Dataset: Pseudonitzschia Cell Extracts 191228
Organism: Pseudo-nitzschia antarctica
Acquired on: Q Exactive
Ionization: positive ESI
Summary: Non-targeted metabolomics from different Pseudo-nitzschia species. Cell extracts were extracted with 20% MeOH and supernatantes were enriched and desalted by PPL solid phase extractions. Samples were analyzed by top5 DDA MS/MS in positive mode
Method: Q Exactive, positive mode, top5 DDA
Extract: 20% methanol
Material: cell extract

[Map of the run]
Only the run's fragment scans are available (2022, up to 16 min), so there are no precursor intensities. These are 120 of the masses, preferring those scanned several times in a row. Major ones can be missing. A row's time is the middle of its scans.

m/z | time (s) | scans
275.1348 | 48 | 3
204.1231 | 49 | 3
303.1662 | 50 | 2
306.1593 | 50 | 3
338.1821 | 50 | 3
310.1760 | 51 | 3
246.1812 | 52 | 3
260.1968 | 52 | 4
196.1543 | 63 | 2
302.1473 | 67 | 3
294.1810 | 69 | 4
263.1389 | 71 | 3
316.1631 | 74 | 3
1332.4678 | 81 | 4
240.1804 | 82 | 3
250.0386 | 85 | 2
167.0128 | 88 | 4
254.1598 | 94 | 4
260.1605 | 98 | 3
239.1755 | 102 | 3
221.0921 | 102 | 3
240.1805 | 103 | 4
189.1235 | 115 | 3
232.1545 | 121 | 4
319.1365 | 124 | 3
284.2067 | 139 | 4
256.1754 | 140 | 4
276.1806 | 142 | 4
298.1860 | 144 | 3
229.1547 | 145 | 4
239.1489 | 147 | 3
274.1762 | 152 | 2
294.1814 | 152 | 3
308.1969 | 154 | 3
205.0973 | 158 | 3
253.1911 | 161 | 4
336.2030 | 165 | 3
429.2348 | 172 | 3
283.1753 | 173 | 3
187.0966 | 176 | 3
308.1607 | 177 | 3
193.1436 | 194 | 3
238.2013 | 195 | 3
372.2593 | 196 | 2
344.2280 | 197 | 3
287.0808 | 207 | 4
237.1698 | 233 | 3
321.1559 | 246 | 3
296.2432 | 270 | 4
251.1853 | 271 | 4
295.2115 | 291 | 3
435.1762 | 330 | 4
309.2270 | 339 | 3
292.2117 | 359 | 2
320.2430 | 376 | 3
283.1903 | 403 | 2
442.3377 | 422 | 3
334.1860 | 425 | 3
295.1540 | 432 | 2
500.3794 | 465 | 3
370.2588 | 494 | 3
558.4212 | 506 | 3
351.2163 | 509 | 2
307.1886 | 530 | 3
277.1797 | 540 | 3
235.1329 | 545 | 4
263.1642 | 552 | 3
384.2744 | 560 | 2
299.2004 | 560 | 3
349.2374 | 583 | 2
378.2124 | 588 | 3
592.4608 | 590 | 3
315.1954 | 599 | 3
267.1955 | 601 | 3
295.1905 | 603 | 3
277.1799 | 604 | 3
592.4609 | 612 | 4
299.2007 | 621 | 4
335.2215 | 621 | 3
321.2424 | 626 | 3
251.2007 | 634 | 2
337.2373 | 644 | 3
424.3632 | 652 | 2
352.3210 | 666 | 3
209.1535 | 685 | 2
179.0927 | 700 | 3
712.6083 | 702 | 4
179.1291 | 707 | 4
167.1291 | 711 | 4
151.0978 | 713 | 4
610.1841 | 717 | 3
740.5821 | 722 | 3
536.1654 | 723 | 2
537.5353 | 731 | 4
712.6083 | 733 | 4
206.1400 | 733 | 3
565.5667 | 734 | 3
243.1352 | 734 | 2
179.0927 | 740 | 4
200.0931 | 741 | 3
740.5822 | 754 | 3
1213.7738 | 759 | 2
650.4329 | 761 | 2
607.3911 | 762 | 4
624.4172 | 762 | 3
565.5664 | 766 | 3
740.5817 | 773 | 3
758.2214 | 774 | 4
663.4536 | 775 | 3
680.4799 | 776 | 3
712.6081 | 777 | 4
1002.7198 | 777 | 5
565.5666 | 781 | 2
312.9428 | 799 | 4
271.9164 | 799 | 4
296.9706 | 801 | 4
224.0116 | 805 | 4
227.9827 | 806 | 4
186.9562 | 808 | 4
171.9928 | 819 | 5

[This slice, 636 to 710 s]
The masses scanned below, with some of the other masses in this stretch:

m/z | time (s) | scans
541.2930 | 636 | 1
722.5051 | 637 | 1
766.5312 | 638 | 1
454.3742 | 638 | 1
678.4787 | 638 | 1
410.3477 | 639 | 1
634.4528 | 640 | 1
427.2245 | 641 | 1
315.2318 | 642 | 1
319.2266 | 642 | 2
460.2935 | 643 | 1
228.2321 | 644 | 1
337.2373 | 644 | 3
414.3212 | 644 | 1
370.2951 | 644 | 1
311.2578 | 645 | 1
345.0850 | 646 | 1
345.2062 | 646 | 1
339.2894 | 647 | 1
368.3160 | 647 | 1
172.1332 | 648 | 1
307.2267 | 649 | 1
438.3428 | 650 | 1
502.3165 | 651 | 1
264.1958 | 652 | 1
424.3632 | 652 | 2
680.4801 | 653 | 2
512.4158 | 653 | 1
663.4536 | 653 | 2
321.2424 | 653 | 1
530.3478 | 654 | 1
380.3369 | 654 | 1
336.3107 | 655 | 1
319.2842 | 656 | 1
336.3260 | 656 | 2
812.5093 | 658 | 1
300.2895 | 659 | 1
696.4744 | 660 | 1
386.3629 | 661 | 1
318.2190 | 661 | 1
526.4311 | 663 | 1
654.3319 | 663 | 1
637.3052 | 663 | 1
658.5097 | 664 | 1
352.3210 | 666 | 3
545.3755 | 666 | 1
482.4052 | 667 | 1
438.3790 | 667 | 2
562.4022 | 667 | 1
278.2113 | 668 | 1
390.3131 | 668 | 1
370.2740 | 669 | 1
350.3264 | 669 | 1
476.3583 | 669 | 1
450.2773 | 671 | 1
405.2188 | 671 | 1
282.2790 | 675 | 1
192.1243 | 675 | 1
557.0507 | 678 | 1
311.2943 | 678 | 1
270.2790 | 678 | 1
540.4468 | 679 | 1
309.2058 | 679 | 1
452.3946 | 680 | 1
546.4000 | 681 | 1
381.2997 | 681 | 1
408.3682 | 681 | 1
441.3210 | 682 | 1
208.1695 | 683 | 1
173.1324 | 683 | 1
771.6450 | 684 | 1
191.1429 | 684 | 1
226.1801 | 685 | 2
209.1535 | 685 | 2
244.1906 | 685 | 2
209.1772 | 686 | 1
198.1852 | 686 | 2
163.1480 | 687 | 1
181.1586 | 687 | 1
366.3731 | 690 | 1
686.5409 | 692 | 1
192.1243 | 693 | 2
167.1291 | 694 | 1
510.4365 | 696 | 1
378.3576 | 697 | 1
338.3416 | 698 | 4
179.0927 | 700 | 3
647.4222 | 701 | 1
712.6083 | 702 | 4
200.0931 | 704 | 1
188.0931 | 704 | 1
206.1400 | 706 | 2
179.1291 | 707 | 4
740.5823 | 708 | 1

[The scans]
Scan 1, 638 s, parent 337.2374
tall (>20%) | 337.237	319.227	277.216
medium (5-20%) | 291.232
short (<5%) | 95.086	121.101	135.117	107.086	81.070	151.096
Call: Ion formula C20H33O4+; adduct and structure open. Estimated probability 1.00.
Annotated peaks:
- m/z 81.070 C6H9+
- m/z 95.086 C7H11+
- m/z 107.086 C8H11+
- m/z 121.101 C9H13+
- m/z 135.117 C10H15+
- m/z 151.096 C6H15O4+
- m/z 277.216 C18H29O2+ (loss of C2H4O2)
- m/z 291.232 C19H31O2+ (loss of CH2O2)
- m/z 319.227 C20H31O3+ (loss of H2O)
- m/z 337.237 precursor

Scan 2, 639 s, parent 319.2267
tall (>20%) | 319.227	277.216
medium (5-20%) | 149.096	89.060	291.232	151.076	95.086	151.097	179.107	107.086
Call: Ion formula C20H31O3+; adduct and structure open. Estimated probability 0.98.
Annotated peaks:
- m/z 95.086 C7H11+
- m/z 107.086 C8H11+
- m/z 149.096 C10H13O+
- m/z 151.076 C9H11O2+
- m/z 179.107 C11H15O2+
- m/z 277.216 C18H29O2+ (loss of C2H2O)
- m/z 291.232 C19H31O2+ (loss of CO)
- m/z 319.227 precursor

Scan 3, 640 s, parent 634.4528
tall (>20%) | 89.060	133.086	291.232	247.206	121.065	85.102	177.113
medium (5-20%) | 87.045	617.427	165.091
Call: Putatively Nonoxynol-9 (C33H60O10, [M+NH4]+): CCCCCCCCCc1ccc(OCCOCCOCCOCCOCCOCCOCCOCCOCCO)cc1.
Annotated peaks:
- m/z 85.102 C6H13+ from *CCCCCC
- m/z 87.045 C4H7O2+
- m/z 89.060 C4H9O2+ from *CCOCCO
- m/z 121.065 C8H9O+
- m/z 133.086 C6H13O3+ from *CCOCCOCCO
- m/z 165.091 C10H13O2+
- m/z 177.113 C8H17O4+ from *CCOCCOCCOCCO
- m/z 247.206 C17H27O+ from *CCOc1ccc(CCCCCCCCC)cc1
- m/z 617.427 C33H61O10+ (loss of NH3)

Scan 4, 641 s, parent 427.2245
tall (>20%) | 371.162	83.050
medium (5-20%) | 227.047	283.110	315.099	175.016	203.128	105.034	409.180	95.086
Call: Tentative formulas, best first: C22H36O6P+ 0.69; C27H32NaO3+ 0.10. Top candidate: [M+H]+ of C22H35O6P. If C22H36O6P+: fragments: 371.162 C18H28O6P+, 283.110 C14H20O4P+, 227.047 C10H12O4P+, 175.016 C6H8O4P+, 105.034 C7H5O+, 95.086 C7H11+, 83.050 C5H7O+. Neutral losses: C4H8 to 371.162.

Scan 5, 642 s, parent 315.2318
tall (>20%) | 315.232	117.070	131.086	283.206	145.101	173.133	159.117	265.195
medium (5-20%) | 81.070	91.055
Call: A weak lead: FA 20:5;O methyl ester, C21H32O3, [M+H-H2O]+. Estimated probability 0.84.
Annotated peaks:
- m/z 81.070 C6H9+
- m/z 91.055 C7H7+
- m/z 117.070 C9H9+
- m/z 131.086 C10H11+
- m/z 145.101 C11H13+
- m/z 159.117 C12H15+
- m/z 173.133 C13H17+
- m/z 265.195 C20H25+
- m/z 283.206 C20H27O+ (loss of CH4O)
- m/z 315.232 precursor

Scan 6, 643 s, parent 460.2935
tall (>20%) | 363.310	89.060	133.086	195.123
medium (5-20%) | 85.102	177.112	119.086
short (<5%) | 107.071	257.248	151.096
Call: Likely CCCCCCCCCCCCOCCOCCOCCOCCOS(=O)(=O)O or a close isomer (C20H42O8S, [M+NH4]+). Estimated probability 0.75.
Annotated peaks:
- m/z 85.102 C6H13+
- m/z 89.060 C4H9O2+
- m/z 107.071 C4H11O3+
- m/z 119.086 C9H11+
- m/z 133.086 C6H13O3+
- m/z 151.096 C6H15O4+
- m/z 177.112 C8H17O4+
- m/z 195.123 C8H19O5+
- m/z 257.248 C16H33O2+
- m/z 363.310 C20H43O5+ (loss of H3NO3S)

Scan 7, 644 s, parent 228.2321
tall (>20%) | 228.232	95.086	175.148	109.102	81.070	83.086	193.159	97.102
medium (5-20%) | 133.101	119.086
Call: Ion C14H30NO+, likely [M+H]+ of C14H29NO; structure open. Estimated probability 0.94.
Annotated peaks:
- m/z 81.070 C6H9+
- m/z 83.086 C6H11+
- m/z 95.086 C7H11+
- m/z 97.102 C7H13+
- m/z 109.102 C8H13+
- m/z 228.232 precursor
Chance of each structure for C14H29NO [M+H]+:
- 2-aminotetradec-3-en-1-ol, CCCCCCCCCCC=CC(N)CO (0.27)
- not listed (0.73)

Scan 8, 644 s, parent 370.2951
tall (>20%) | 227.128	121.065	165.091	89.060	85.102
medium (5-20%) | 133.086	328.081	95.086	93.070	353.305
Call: Ion C21H40NO4+, likely [M+NH4]+ of C21H36O4; structure open. Estimated probability 0.96. Class: Phenol ethers.
Annotated peaks:
- m/z 85.102 C6H13+
- m/z 93.070 C7H9+
- m/z 95.086 C7H11+
- m/z 121.065 C8H9O+
- m/z 165.091 C10H13O2+
- m/z 227.128 C12H19O4+
Chance of each structure for C21H36O4 [M+NH4]+:
- CCCCCCC(C)(C)c1ccc(OCCOCCOCCO)cc1 (0.29)
- not listed (0.71)

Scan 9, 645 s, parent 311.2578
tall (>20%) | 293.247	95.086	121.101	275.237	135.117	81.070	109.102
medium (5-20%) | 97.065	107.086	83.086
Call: Ion formula C19H35O3+; adduct and structure open. Estimated probability 1.00.
Annotated peaks:
- m/z 81.070 C6H9+
- m/z 83.086 C6H11+
- m/z 95.086 C7H11+
- m/z 97.065 C6H9O+
- m/z 107.086 C8H11+
- m/z 109.102 C8H13+
- m/z 121.101 C9H13+
- m/z 135.117 C10H15+
- m/z 275.237 C19H31O+ (loss of 2 H2O)

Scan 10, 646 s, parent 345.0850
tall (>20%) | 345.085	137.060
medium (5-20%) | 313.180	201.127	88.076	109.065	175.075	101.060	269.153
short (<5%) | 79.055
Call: Low-mass fragments fit 109.065 C7H9O+, 101.060 C5H9O2+, 88.076 C4H10NO+, 79.055 C6H7+.

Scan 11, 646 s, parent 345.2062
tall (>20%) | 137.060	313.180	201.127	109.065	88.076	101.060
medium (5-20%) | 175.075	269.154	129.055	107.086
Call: Ion formula C21H29O4+; adduct and structure open. Estimated probability 1.00.
Annotated peaks:
- m/z 101.060 C5H9O2+
- m/z 107.086 C8H11+
- m/z 109.065 C7H9O+
- m/z 129.055 C6H9O3+
- m/z 137.060 C8H9O2+
- m/z 175.075 C11H11O2+
- m/z 201.127 C14H17O+
- m/z 269.154 C18H21O2+ (loss of C3H8O2)

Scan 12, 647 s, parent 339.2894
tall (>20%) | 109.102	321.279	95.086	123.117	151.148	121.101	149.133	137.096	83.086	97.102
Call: Ion formula C21H39O3+; adduct and structure open. Estimated probability 0.99.
Annotated peaks:
- m/z 83.086 C6H11+
- m/z 95.086 C7H11+
- m/z 97.102 C7H13+
- m/z 109.102 C8H13+
- m/z 121.101 C9H13+
- m/z 123.117 C9H15+
- m/z 137.096 C9H13O+
- m/z 149.133 C11H17+
- m/z 151.148 C11H19+

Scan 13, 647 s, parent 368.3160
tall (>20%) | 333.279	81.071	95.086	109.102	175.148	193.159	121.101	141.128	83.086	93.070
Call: A weak lead: FA 20:1 amide of glycine, C22H41NO3, [M+H]+. Estimated probability 0.54.
Annotated peaks:
- m/z 81.071 C6H9+
- m/z 83.086 C6H11+
- m/z 93.070 C7H9+
- m/z 95.086 C7H11+
- m/z 109.102 C8H13+
- m/z 121.101 C9H13+
- m/z 141.128 C9H17O+
- m/z 175.148 C13H19+
- m/z 193.159 C13H21O+
- m/z 333.279 C22H37O2+ (loss of H2O + NH3)

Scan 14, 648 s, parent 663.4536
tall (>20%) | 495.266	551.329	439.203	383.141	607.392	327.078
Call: Tris(2,4-di-tert-butylphenyl)phosphate, C42H63O4P, [M+H]+, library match (level 2). SMILES CC(C)(C)c1ccc(OP(=O)(Oc2ccc(C(C)(C)C)cc2C(C)(C)C)Oc2ccc(C(C)(C)C)cc2C(C)(C)C)c(C(C)(C)C)c1.
Annotated peaks:
- m/z 383.141 C22H24O4P+
- m/z 439.203 C26H32O4P+
- m/z 495.266 C30H40O4P+
- m/z 551.329 C34H48O4P+
- m/z 607.392 C38H56O4P+ (loss of C4H8)

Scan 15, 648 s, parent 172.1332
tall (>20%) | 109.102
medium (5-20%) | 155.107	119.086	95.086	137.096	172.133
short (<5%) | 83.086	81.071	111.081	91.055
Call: Ion C9H18NO2+, likely [M+NH4]+ of C9H14O2; structure open. Estimated probability 0.83.
Annotated peaks:
- m/z 81.071 C6H9+ (loss of C3H9NO2)
- m/z 83.086 C6H11+ (loss of C3H7NO2)
- m/z 95.086 C7H11+ (loss of C2H7NO2)
- m/z 109.102 C8H13+ (loss of CH5NO2)
- m/z 119.086 C9H11+ (loss of 2 H2O + NH3)
- m/z 137.096 C9H13O+ (loss of H2O + NH3)
- m/z 155.107 C9H15O2+ (loss of NH3)
- m/z 172.133 precursor

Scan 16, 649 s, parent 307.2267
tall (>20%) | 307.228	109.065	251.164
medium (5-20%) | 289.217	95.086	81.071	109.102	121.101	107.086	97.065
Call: Ion formula C19H31O3+; adduct and structure open. Estimated probability 1.00.
Annotated peaks:
- m/z 81.071 C6H9+
- m/z 95.086 C7H11+
- m/z 97.065 C6H9O+
- m/z 107.086 C8H11+
- m/z 109.065 C7H9O+
- m/z 109.102 C8H13+
- m/z 121.101 C9H13+
- m/z 251.164 C15H23O3+ (loss of C4H8)
- m/z 289.217 C19H29O2+ (loss of H2O)
- m/z 307.228 precursor

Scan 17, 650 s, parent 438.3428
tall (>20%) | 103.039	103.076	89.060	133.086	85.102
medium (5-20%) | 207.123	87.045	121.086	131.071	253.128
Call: Ion C22H48NO7+, likely [M+NH4]+ of C22H44O7; structure open. Estimated probability 0.91.
Annotated peaks:
- m/z 85.102 C6H13+
- m/z 87.045 C4H7O2+
- m/z 89.060 C4H9O2+
- m/z 103.039 C4H7O3+
- m/z 103.076 C5H11O2+
- m/z 121.086 C5H13O3+
- m/z 131.071 C6H11O3+
- m/z 133.086 C6H13O3+
- m/z 207.123 C9H19O5+
- m/z 253.128 C10H21O7+

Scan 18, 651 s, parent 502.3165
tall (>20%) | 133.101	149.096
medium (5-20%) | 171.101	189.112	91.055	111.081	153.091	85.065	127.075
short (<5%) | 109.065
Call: [M+NH4]+ of C29H40O6; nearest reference CCCc1ccc(C2OC(C(O)CO)C3OC(c4ccc(CCC)cc4)OC(CCC)C3O2)cc1, or a close isomer.
Annotated peaks:
- m/z 85.065 C5H9O+
- m/z 91.055 C7H7+
- m/z 109.065 C7H9O+
- m/z 133.101 C10H13+
- m/z 149.096 C10H13O+
- m/z 153.091 C9H13O2+
- m/z 171.101 C9H15O3+
- m/z 189.112 C9H17O4+

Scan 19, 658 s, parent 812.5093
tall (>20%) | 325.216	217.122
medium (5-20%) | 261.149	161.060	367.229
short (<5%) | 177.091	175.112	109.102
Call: [M+NH4]+ of C50H66O8, probably CC(C)(C)c1cc(C(C)(CC(=O)OCCOC(=O)CC(C)(c2ccc(O)c(C(C)(C)C)c2)c2ccc(O)c(C(C)(C)C)c2)c2ccc(O)c(C(C)(C)C)c2)ccc1O. Estimated probability 0.71.
Annotated peaks:
- m/z 161.060 C10H9O2+
- m/z 177.091 C11H13O2+
- m/z 217.122 C14H17O2+
- m/z 261.149 C16H21O3+
- m/z 325.216 C22H29O2+ from *C(C)(c1ccc(O)c(C(C)(C)C)c1)c1ccc(O)c(C(C)(C)C)c1
- m/z 367.229 C24H31O3+
Chance of each structure for C50H66O8 [M+NH4]+:
- CC(C)(C)c1cc(C(C)(CC(=O)OCCOC(=O)CC(C)(c2ccc(O)c(C(C)(C)C)c2)c2ccc(O)c(C(C)(C)C)c2)c2ccc(O)c(C(C)(C)C)c2)ccc1O (0.71)
- not listed (0.29)

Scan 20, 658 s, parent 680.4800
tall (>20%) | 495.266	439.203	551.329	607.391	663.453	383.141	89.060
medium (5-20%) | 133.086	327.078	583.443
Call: Elutes with scan 14, and together they fit one molecule, C42H63O4P, as [M+H]+ there and [M+NH4]+ here. Likely Tris(2,4-di-tert-butylphenyl)phosphate, CC(C)(C)c1ccc(OP(=O)(Oc2ccc(C(C)(C)C)cc2C(C)(C)C)Oc2ccc(C(C)(C)C)cc2C(C)(C)C)c(C(C)(C)C)c1 or a close isomer (C42H63O4P, [M+NH4]+). Estimated probability 0.89.
Annotated peaks:
- m/z 327.078 C18H16O4P+
- m/z 383.141 C22H24O4P+
- m/z 439.203 C26H32O4P+
- m/z 495.266 C30H40O4P+
- m/z 551.329 C34H48O4P+
- m/z 607.391 C38H56O4P+ (loss of C4H11N)
- m/z 663.453 C42H64O4P+ (loss of NH3)
Chance of each structure for C42H63O4P [M+NH4]+:
- Tris(2,4-di-tert-butylphenyl)phosphate, CC(C)(C)c1ccc(OP(=O)(Oc2ccc(C(C)(C)C)cc2C(C)(C)C)Oc2ccc(C(C)(C)C)cc2C(C)(C)C)c(C(C)(C)C)c1 (0.41)
- not listed (0.59)

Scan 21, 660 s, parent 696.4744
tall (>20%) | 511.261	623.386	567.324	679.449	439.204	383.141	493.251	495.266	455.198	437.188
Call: Best ion formula, uncertain: C42H67NO5P+. Estimated probability 0.62.
Annotated peaks:
- m/z 383.141 C22H24O4P+
- m/z 439.204 C26H32O4P+
- m/z 455.198 C26H32O5P+
- m/z 495.266 C30H40O4P+
- m/z 511.261 C30H40O5P+
- m/z 567.324 C34H48O5P+
- m/z 623.386 C38H56O5P+ (loss of C4H11N)
- m/z 679.449 C42H64O5P+ (loss of NH3)

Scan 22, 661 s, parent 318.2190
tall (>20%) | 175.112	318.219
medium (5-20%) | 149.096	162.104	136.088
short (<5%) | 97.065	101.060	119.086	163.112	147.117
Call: Tentative formulas, best first: C16H33NO3P+ 0.29. Low-mass fragments fit 149.096 C10H13O+.

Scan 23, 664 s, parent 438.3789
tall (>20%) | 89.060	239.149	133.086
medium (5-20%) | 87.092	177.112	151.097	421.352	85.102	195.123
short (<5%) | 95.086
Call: Ion C23H52NO6+, likely [M+NH4]+ of C23H48O6; structure open. Estimated probability 0.88.
Annotated peaks:
- m/z 85.102 C6H13+
- m/z 151.097 C6H15O4+
- m/z 195.123 C8H19O5+
- m/z 239.149 C10H23O6+
- m/z 421.352 C23H49O6+ (loss of NH3)
Chance of each structure for C23H48O6 [M+NH4]+:
- 2-[2-[2-[2-(2-tridecoxyethoxy)ethoxy]ethoxy]ethoxy]ethanol, CCCCCCCCCCCCCOCCOCCOCCOCCOCCO (0.13)
- CCCCCCCCCCCC(C)OCCOCCOCCOCCOCCO (in silico) (0.08)
- CCCCCCCC(CCCCC)OCCOCCOCCOCCOCCO (0.03)
- not listed (0.76)

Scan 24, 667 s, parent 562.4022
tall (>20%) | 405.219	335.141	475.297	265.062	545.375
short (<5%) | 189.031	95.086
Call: Best ion formula, uncertain: C33H57NO4P+. This ion alone may not settle the call. Estimated probability 0.80.
Annotated peaks:
- m/z 265.062 C13H14O4P+
- m/z 335.141 C18H24O4P+
- m/z 405.219 C23H34O4P+
- m/z 475.297 C28H44O4P+ (loss of C5H13N)
- m/z 545.375 C33H54O4P+ (loss of NH3)

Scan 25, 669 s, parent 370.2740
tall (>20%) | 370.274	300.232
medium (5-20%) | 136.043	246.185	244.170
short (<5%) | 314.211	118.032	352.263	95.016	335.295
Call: Best ion formula, uncertain: C24H36NO2+. Estimated probability 0.83.
Annotated peaks:
- m/z 244.170 C16H22NO+
- m/z 246.185 C16H24NO+
- m/z 300.232 C20H30NO+ (loss of C4H6O)
- m/z 314.211 C20H28NO2+ (loss of C4H8)
- m/z 370.274 precursor

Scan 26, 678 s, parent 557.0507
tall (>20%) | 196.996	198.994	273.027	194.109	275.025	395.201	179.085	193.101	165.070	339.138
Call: Unknown.

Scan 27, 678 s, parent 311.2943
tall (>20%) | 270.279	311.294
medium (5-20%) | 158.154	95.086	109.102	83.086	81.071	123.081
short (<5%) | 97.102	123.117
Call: Best ion formula, uncertain: C20H39O2+. Much of the strong signal is not assigned to this ion.

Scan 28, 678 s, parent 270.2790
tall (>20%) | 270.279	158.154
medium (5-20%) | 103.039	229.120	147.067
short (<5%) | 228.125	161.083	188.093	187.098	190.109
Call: Best ion formula, uncertain: C17H36NO+. The call may need more than this one scan. Estimated probability 0.54.
Annotated peaks:
- m/z 158.154 C9H20NO+
- m/z 270.279 precursor

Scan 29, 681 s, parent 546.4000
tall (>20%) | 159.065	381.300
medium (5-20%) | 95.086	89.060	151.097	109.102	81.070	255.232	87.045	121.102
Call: Ion C29H56NO8+, likely [M+NH4]+ of C29H52O8; structure open. Estimated probability 0.90.
Annotated peaks:
- m/z 81.070 C6H9+
- m/z 87.045 C4H7O2+
- m/z 95.086 C7H11+
- m/z 109.102 C8H13+
- m/z 121.102 C9H13+
- m/z 151.097 C6H15O4+
- m/z 159.065 C7H11O4+
- m/z 255.232 C16H31O2+
- m/z 381.300 C23H41O4+

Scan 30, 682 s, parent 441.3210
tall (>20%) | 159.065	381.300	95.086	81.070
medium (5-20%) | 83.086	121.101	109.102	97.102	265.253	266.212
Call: Ion C25H45O6+, likely [M+H]+ of C25H44O6; structure open. Estimated probability 0.94.
Annotated peaks:
- m/z 81.070 C6H9+
- m/z 83.086 C6H11+
- m/z 95.086 C7H11+
- m/z 97.102 C7H13+
- m/z 109.102 C8H13+
- m/z 121.101 C9H13+
- m/z 159.065 C7H11O4+
- m/z 265.253 C18H33O+
- m/z 381.300 C23H41O4+ (loss of C2H4O2)

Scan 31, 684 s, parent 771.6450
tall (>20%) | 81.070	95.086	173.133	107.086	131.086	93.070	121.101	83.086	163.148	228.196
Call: Low-mass fragments fit 173.133 C13H17+, 163.148 C12H19+, 131.086 C10H11+, 121.101 C9H13+, 107.086 C8H11+, 95.086 C7H11+, 93.070 C7H9+, 83.086 C6H11+, 81.070 C6H9+.

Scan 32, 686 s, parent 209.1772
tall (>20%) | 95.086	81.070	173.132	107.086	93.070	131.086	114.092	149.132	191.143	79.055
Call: Low-mass fragments fit 149.132 C11H17+.

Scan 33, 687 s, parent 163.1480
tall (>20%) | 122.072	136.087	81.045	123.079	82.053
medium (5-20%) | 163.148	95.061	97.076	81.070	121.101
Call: Best ion formula, uncertain: C12H19+. This ion alone may not settle the call. Much of the strong signal is not assigned to this ion.

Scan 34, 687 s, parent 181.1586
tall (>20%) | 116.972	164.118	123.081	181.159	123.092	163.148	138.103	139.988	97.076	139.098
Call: Neutral losses: H2O to 163.148. Low-mass fragments fit 163.148 C12H19+, 138.103 C7H12N3+, 123.092 C7H11N2+, 123.081 C8H11O+.

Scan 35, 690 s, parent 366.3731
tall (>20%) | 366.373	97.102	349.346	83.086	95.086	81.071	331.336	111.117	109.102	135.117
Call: Ion C24H48NO+, likely [M+H]+ of C24H47NO; structure open. Estimated probability 0.92.
Annotated peaks:
- m/z 81.071 C6H9+
- m/z 83.086 C6H11+
- m/z 95.086 C7H11+
- m/z 97.102 C7H13+
- m/z 109.102 C8H13+
- m/z 111.117 C8H15+
- m/z 135.117 C10H15+
- m/z 331.336 C24H43+ (loss of H2O + NH3)
- m/z 366.373 precursor

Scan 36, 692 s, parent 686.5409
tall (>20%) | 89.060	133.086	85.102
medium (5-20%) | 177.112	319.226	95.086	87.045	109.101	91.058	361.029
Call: [M+NH4]+ of C35H72O11; a weak lead is CCCCCCCCCCCCCCCOCCOCCOCCOCCOCCOCCOCCOCCOCCOCCO or something close to it. Estimated probability 0.56. Class: Organooxygen compounds.
Annotated peaks:
- m/z 85.102 C6H13+
- m/z 87.045 C4H7O2+
- m/z 89.060 C4H9O2+
- m/z 95.086 C7H11+
- m/z 109.101 C8H13+
- m/z 133.086 C6H13O3+
- m/z 177.112 C8H17O4+

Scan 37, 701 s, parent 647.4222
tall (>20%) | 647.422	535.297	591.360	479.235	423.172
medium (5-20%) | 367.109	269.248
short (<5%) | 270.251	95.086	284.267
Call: Tentative formulas, best first: C30H63O14+ 0.77. Top candidate: [M+H]+ of C30H62O14. If C30H63O14+: assigned product ions: 591.360 C26H55O14+, 535.297 C22H47O14+, 479.235 C18H39O14+, 423.172 C14H31O14+, 367.109 C10H23O14+, 269.248 C17H33O2+, 95.086 C7H11+. Neutral losses: C4H8 to 591.360.

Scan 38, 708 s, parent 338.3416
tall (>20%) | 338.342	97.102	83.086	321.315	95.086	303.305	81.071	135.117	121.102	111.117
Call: Ion C22H44NO+, likely [M+H]+ of C22H43NO; structure open. Estimated probability 0.98.
Annotated peaks:
- m/z 81.071 C6H9+
- m/z 83.086 C6H11+
- m/z 95.086 C7H11+
- m/z 97.102 C7H13+
- m/z 111.117 C8H15+
- m/z 121.102 C9H13+
- m/z 135.117 C10H15+
- m/z 303.305 C22H39+ (loss of H2O + NH3)
- m/z 321.315 C22H41O+ (loss of NH3)
- m/z 338.342 precursor

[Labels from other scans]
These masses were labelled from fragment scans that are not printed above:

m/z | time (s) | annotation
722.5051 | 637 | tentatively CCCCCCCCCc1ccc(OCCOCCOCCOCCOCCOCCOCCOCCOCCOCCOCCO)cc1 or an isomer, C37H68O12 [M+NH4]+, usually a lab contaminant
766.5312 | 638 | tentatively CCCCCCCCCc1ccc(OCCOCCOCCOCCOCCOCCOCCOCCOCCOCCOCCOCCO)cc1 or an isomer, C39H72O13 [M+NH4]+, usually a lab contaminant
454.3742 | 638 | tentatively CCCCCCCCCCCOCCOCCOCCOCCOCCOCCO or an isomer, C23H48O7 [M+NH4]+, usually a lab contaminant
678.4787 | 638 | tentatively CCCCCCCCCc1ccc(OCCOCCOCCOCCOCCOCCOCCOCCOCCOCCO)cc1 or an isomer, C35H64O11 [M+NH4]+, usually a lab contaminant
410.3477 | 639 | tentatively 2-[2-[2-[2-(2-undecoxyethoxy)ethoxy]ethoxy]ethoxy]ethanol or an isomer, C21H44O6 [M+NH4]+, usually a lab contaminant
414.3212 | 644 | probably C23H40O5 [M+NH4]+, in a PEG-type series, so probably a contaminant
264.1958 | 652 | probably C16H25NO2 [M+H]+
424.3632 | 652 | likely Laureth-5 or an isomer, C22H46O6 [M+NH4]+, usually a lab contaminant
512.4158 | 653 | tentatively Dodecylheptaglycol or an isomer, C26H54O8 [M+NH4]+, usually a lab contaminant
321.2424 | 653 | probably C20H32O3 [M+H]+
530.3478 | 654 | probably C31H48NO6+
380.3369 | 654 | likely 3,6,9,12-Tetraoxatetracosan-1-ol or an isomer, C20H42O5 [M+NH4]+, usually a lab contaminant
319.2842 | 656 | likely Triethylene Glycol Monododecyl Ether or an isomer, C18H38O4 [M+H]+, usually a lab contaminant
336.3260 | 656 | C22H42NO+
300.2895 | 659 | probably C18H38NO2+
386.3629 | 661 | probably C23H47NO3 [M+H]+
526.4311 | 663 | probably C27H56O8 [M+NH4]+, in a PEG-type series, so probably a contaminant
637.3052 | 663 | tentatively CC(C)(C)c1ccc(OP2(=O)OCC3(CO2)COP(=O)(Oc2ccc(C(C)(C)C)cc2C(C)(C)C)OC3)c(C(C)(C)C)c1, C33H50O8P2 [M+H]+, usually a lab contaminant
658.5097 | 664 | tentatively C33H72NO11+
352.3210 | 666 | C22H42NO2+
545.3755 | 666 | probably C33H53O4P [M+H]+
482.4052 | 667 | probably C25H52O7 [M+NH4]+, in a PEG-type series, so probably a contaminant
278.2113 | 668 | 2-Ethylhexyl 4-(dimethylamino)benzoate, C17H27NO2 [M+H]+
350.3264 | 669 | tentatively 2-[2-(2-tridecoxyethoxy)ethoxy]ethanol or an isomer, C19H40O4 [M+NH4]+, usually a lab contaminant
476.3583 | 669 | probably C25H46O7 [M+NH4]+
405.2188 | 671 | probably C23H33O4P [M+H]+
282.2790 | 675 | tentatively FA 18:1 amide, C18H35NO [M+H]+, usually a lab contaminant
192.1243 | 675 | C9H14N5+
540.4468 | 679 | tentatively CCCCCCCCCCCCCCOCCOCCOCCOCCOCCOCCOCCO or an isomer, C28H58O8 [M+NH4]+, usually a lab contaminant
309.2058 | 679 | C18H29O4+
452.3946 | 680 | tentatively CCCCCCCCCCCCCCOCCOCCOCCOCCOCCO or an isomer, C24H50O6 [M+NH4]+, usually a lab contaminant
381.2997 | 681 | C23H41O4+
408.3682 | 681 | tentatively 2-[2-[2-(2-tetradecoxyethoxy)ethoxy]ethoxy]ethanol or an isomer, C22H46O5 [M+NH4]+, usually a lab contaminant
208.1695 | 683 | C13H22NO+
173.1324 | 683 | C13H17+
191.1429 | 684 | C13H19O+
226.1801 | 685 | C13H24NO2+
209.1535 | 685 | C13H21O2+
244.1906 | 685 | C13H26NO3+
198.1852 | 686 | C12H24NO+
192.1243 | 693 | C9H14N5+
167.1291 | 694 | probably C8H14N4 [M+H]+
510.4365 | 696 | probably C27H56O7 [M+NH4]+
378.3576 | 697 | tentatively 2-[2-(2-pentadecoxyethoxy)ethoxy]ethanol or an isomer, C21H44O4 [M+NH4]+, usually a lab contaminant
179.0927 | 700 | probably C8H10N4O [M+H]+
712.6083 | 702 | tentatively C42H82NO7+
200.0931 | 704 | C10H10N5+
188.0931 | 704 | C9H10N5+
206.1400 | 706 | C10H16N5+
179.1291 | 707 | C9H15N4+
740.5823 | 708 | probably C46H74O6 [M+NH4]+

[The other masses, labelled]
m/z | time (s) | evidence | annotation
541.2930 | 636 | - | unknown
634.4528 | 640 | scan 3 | putatively Nonoxynol-9, C33H60O10 [M+NH4]+, usually a lab contaminant
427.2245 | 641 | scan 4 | unknown
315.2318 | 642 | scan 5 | tentatively FA 20:5;O methyl ester, C21H32O3 [M+H-H2O]+
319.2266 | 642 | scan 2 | C20H31O3+
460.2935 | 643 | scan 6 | likely CCCCCCCCCCCCOCCOCCOCCOCCOS(=O)(=O)O or an isomer, C20H42O8S [M+NH4]+, usually a lab contaminant
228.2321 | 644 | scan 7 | probably C14H29NO [M+H]+
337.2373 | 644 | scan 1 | C20H33O4+
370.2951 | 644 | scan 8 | probably C21H36O4 [M+NH4]+, in a PEG-type series, so probably a contaminant
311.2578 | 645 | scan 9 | C19H35O3+
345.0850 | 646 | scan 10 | unknown
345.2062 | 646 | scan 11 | C21H29O4+
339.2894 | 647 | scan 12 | C21H39O3+
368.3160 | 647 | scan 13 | tentatively FA 20:1 amide of glycine, C22H41NO3 [M+H]+
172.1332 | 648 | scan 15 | probably C9H14O2 [M+NH4]+
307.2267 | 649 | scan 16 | C19H31O3+
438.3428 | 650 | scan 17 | probably C22H44O7 [M+NH4]+
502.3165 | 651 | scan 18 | tentatively CCCc1ccc(C2OC(C(O)CO)C3OC(c4ccc(CCC)cc4)OC(CCC)C3O2)cc1 or an isomer, C29H40O6 [M+NH4]+
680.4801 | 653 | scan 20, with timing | probably [M+NH4]+ of the molecule that gives 663.4536 (putatively Tris(2,4-di-tert-butylphenyl)phosphate), usually a lab contaminant
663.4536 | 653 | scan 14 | putatively Tris(2,4-di-tert-butylphenyl)phosphate, C42H63O4P [M+H]+, usually a lab contaminant
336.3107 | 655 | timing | probably [M+NH4]+ of the molecule that gives 319.2842 (likely Triethylene Glycol Monododecyl Ether or an isomer), usually a lab contaminant
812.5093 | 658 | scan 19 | likely CC(C)(C)c1cc(C(C)(CC(=O)OCCOC(=O)CC(C)(c2ccc(O)c(C(C)(C)C)c2)c2ccc(O)c(C(C)(C)C)c2)c2ccc(O)c(C(C)(C)C)c2)ccc1O, C50H66O8 [M+NH4]+, usually a lab contaminant
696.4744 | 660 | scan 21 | tentatively C42H67NO5P+
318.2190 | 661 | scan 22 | unknown
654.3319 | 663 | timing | probably [M+NH4]+ of the molecule that gives 637.3052 (C33H50O8P2), usually a lab contaminant
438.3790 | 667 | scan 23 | probably C23H48O6 [M+NH4]+, in a PEG-type series, so probably a contaminant
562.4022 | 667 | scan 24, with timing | probably [M+NH4]+ of the molecule that gives 545.3755 (C33H53O4P)
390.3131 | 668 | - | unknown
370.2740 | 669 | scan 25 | tentatively C24H36NO2+
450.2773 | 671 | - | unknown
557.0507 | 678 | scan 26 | unknown
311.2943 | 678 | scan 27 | tentatively C20H39O2+ (the spectrum may be mixed)
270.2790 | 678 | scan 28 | tentatively C17H36NO+
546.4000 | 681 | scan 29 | probably C29H52O8 [M+NH4]+
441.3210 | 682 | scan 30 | probably C25H44O6 [M+H]+
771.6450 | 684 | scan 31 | unknown
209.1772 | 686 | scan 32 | unknown
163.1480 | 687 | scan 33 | tentatively C12H19+ (the spectrum may be mixed)
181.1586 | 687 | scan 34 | unknown
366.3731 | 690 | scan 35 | probably C24H47NO [M+H]+
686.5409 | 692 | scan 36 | tentatively CCCCCCCCCCCCCCCOCCOCCOCCOCCOCCOCCOCCOCCOCCOCCO or an isomer, C35H72O11 [M+NH4]+, usually a lab contaminant
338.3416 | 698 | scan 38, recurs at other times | probably C22H43NO [M+H]+ (perhaps background, or a peak's tail)
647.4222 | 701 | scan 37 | unknown

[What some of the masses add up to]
- At 653 s, 2 masses probably come from one molecule, putatively Tris(2,4-di-tert-butylphenyl)phosphate (C42H63O4P), usually a lab contaminant: 663.4536 [M+H]+ and 680.4801 [M+NH4]+.
- At 656 s, 2 masses probably come from one molecule, likely Triethylene Glycol Monododecyl Ether or an isomer (C18H38O4), usually a lab contaminant: 319.2842 [M+H]+ and 336.3107 [M+NH4]+.
- At 663 s, 2 masses probably come from one molecule, tentatively CC(C)(C)c1ccc(OP2(=O)OCC3(CO2)COP(=O)(Oc2ccc(C(C)(C)C)cc2C(C)(C)C)OC3)c(C(C)(C)C)c1 (C33H50O8P2), usually a lab contaminant: 637.3052 [M+H]+ and 654.3319 [M+NH4]+.
- At 666 s, 2 masses probably come from one molecule, C33H53O4P: 545.3755 [M+H]+ and 562.4022 [M+NH4]+.